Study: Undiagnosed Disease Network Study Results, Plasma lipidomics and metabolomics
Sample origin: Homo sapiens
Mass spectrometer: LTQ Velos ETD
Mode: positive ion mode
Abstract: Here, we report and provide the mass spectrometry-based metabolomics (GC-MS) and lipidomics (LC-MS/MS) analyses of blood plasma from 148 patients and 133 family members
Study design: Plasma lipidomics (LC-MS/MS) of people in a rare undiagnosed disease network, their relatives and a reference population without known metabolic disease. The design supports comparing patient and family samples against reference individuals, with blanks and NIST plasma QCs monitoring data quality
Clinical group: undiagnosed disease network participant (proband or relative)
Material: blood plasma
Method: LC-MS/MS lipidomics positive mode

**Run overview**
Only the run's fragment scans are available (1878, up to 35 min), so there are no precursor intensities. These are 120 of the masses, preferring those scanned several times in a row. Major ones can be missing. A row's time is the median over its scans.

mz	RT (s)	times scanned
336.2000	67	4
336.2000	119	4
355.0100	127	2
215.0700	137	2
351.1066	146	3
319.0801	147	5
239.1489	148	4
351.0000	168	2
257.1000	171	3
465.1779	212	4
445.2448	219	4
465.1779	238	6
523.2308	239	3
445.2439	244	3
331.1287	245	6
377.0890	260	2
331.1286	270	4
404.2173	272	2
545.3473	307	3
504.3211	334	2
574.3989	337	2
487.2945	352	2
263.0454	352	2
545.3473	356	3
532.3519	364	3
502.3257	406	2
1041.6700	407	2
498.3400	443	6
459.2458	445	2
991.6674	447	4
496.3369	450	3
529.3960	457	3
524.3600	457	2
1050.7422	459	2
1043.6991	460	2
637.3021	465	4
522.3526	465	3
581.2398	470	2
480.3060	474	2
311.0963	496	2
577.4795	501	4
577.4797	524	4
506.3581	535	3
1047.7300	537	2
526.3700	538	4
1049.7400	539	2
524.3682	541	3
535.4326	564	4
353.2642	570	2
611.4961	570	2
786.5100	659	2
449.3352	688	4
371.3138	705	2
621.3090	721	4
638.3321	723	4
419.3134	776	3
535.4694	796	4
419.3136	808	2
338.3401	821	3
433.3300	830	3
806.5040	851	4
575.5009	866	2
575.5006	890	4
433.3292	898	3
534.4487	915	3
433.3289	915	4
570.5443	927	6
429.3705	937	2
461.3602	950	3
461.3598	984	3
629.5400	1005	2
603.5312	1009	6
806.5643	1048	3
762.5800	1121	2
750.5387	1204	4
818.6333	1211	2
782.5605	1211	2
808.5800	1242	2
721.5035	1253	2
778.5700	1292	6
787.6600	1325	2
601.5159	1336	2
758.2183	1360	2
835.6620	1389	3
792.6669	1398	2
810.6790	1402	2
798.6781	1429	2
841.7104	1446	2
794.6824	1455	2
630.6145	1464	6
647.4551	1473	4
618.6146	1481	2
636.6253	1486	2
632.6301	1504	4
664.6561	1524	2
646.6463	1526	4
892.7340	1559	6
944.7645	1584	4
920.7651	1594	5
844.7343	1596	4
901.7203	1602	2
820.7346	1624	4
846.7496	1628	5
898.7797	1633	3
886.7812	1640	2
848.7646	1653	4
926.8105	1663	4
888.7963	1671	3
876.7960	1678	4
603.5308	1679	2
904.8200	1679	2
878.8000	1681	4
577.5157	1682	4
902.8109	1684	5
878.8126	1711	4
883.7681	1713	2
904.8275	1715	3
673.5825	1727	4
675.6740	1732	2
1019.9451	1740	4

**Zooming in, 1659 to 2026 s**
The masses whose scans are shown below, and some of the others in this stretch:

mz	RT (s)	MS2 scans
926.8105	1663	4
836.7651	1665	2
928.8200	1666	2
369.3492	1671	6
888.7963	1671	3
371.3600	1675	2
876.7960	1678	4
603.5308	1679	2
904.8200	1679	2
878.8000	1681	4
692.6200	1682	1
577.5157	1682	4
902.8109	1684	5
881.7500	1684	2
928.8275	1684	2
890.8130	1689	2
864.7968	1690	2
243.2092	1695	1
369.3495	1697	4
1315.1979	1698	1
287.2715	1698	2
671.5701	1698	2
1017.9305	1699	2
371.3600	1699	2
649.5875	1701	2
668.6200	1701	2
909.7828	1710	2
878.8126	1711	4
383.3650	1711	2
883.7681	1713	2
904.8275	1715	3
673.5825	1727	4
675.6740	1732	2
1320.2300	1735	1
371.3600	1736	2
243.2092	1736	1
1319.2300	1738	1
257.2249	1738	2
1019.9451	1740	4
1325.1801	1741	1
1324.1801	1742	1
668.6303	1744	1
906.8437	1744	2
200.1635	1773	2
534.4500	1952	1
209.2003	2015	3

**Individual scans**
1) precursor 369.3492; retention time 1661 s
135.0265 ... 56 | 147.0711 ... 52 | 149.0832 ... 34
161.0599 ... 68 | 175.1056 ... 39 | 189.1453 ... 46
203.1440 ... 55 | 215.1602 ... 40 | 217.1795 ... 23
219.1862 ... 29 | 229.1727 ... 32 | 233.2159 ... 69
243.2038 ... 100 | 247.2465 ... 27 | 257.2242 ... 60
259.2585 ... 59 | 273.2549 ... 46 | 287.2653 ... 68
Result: Composition C27H45+; not identified further. A better scan would help confirm this. Much of the strong signal is not assigned to this ion.

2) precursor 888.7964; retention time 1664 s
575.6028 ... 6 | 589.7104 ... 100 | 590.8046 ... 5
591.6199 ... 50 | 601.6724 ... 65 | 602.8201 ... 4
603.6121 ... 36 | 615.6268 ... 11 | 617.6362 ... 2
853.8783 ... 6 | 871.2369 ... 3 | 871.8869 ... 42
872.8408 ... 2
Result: Tentative composition C56H106NO6+.

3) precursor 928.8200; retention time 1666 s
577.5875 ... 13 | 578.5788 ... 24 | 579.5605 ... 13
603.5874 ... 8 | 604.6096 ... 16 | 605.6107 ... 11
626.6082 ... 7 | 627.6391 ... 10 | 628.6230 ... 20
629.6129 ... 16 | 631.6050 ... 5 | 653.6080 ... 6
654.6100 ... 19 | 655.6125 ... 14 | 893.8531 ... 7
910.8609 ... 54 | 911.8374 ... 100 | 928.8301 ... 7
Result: Composition C59H108NO6+; not identified further. The selected precursor is its M+2 isotope peak.

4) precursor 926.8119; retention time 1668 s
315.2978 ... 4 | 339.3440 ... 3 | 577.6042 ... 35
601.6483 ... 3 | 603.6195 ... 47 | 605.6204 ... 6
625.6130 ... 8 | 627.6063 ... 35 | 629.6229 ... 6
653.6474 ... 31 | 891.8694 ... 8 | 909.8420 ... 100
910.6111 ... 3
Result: Tentative composition C59H108NO6+.

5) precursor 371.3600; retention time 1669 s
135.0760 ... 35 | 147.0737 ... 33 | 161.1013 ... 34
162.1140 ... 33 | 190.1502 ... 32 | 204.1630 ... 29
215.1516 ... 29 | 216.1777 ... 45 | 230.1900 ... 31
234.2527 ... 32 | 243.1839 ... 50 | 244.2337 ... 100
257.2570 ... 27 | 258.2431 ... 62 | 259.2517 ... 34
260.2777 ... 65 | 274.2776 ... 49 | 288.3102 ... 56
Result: Unknown.

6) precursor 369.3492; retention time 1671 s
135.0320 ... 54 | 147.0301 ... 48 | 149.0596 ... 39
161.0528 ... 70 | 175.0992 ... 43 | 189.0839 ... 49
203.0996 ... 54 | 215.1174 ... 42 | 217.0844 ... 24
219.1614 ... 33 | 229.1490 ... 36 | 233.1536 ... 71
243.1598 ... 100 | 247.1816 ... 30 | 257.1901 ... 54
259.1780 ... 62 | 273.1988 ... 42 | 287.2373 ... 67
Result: Composition C27H45+; not identified further. A better scan would help confirm this. Much of the strong signal is not assigned to this ion.

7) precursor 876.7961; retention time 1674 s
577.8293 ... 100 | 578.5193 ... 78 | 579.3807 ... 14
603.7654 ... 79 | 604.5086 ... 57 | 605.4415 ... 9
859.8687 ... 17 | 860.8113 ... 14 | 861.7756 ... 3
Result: Tentative composition C55H106NO6+.

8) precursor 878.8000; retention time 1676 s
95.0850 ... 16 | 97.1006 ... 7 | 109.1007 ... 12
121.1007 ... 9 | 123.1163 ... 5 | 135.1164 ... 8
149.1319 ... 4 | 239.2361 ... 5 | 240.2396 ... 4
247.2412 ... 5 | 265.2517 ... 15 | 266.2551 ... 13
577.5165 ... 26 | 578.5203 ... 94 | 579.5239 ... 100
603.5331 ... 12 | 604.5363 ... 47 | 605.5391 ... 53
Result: Small ions: 135.1164 C10H15+, 123.1163 C9H15+, 121.1007 C9H13+, 109.1007 C8H13+, 97.1006 C7H13+, 95.0850 C7H11+.

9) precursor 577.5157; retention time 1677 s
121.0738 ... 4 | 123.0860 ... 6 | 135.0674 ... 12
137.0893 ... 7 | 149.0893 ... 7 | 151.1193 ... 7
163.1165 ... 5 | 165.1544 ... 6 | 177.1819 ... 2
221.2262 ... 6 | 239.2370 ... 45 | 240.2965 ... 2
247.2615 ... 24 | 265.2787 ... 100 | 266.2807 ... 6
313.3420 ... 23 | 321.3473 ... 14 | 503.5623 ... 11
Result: Tentative composition C37H69O4+.

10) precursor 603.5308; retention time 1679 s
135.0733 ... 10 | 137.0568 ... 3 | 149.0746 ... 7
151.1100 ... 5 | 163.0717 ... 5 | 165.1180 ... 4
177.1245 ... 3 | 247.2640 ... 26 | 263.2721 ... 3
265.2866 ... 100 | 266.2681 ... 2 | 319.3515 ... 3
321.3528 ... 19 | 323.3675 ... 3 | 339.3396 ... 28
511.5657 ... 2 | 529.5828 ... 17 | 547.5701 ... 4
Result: Tentative composition C39H71O4+. A better scan would help confirm this.

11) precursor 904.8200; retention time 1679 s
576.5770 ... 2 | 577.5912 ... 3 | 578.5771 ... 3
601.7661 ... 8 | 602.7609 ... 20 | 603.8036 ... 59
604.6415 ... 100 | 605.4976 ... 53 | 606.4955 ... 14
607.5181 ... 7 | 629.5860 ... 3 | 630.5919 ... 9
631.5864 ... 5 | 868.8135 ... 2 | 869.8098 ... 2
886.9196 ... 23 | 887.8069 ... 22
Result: Tentative composition C57H108NO6+. The selected precursor is its M+2 isotope peak.

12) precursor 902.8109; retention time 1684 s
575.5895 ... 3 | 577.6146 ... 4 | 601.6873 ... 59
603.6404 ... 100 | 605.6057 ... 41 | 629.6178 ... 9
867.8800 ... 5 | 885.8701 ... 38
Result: Tentative composition C57H108NO6+. A better scan would help confirm this.

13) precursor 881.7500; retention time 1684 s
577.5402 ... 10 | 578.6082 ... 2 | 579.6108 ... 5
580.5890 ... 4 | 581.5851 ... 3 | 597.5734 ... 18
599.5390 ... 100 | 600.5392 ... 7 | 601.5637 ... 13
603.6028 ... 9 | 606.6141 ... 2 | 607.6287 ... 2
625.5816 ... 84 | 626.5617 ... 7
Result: Composition C55H102NaO6+; not identified further. A better scan would help confirm this.

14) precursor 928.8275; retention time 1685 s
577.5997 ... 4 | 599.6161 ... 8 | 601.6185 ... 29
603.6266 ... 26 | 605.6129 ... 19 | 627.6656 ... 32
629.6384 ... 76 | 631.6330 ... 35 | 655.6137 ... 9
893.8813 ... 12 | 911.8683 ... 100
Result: Tentative composition C59H110NO6+. A better scan would help confirm this.

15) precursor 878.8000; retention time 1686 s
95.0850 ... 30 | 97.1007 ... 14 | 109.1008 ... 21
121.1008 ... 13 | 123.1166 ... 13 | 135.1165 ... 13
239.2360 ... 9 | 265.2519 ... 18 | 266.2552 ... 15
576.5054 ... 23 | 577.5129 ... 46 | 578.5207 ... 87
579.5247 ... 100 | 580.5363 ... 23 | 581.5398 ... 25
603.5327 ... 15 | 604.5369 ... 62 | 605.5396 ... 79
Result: Tentative composition C55H106NO6+. The selected precursor is its M+2 isotope peak.

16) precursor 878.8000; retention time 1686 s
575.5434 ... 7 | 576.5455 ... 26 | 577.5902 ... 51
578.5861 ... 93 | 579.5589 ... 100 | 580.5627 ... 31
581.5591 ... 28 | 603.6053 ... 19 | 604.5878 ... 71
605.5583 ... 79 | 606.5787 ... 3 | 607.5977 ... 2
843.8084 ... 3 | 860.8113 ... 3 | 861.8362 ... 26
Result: Tentative composition C55H106NO6+. The selected precursor is its M+2 isotope peak.

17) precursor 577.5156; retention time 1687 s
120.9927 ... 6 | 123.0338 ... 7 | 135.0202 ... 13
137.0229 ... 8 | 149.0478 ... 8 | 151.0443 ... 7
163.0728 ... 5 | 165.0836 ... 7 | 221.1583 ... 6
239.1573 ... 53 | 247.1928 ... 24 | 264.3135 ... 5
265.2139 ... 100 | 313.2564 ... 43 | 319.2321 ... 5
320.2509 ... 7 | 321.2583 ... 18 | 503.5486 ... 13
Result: Tentative composition C37H69O4+.

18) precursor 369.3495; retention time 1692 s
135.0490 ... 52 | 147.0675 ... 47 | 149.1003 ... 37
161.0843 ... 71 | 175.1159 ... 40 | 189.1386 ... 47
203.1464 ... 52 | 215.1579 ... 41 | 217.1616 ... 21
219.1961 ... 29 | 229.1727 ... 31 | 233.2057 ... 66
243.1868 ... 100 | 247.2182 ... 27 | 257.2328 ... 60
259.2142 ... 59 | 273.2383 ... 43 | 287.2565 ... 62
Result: Composition C27H45+; not identified further. A better scan would help confirm this. Much of the strong signal is not assigned to this ion.

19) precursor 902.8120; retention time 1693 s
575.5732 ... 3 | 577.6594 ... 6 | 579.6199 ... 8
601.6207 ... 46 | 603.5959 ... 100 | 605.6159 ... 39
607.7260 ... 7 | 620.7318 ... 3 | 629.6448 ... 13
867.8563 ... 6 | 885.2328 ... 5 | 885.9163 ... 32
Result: Composition C57H108NO6+; not identified further.

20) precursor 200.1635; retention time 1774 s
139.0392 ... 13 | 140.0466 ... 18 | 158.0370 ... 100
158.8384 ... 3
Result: Composition C11H22NO2+; not identified further. Much of the strong signal is not assigned to this ion.

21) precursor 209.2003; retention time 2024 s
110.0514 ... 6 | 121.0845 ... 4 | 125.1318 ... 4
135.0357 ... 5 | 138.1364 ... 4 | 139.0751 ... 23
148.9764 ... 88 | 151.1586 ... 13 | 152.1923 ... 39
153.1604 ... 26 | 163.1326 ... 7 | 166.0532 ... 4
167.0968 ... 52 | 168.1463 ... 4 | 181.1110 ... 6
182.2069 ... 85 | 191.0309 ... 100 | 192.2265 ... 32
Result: Not annotated.

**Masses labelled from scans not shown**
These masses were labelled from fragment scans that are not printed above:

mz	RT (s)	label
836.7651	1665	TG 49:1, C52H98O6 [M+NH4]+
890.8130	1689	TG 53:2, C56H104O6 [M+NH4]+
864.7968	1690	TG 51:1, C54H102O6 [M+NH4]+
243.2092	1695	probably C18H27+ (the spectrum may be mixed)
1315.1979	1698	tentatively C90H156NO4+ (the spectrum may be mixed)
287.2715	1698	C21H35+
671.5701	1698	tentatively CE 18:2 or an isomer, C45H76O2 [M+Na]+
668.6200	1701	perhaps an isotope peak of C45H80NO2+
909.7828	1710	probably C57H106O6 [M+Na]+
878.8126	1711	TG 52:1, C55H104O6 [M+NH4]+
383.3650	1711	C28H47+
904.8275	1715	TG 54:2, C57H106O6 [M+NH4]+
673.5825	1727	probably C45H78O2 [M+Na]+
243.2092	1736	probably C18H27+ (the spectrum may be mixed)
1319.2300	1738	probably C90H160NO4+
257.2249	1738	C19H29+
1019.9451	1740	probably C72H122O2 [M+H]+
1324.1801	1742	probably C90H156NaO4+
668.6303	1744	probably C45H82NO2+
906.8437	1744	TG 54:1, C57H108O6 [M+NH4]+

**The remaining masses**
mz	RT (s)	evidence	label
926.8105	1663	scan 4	tentatively C59H108NO6+
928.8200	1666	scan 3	perhaps an isotope peak of C59H108NO6+
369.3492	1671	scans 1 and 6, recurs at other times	probably C27H45+ (the spectrum may be mixed) (perhaps background, or a peak's tail)
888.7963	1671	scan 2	tentatively C56H106NO6+
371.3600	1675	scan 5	not assigned
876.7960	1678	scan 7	tentatively C55H106NO6+
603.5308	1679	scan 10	tentatively C39H71O4+
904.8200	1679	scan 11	perhaps an isotope peak of C57H108NO6+
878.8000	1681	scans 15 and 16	perhaps an isotope peak of C55H106NO6+
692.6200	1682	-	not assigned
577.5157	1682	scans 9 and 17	tentatively C37H69O4+
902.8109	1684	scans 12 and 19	tentatively C57H108NO6+
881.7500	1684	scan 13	probably C55H102NaO6+
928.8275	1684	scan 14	tentatively C59H110NO6+
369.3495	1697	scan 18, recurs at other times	probably C27H45+ (the spectrum may be mixed) (perhaps background, or a peak's tail)
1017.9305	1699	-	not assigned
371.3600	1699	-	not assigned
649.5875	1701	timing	probably [M+H]+ of the molecule that gives 671.5701 (tentatively CE 18:2 or an isomer)
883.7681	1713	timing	probably [M+Na]+ of the molecule that gives 878.8126 (TG 52:1)
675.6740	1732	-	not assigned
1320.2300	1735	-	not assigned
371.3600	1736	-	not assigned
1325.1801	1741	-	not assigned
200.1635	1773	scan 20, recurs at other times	probably C11H22NO2+ (the spectrum may be mixed) (perhaps background, or a peak's tail)
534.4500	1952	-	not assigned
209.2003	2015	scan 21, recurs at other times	not assigned (perhaps background, or a peak's tail)

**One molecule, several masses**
- At 1698 s, 2 masses probably come from one molecule, tentatively CE 18:2 or an isomer (C45H76O2): 671.5701 [M+Na]+ and 649.5875 [M+H]+.
- At 1711 s, 2 masses probably come from one molecule, TG 52:1 (C55H104O6): 878.8126 [M+NH4]+ and 883.7681 [M+Na]+.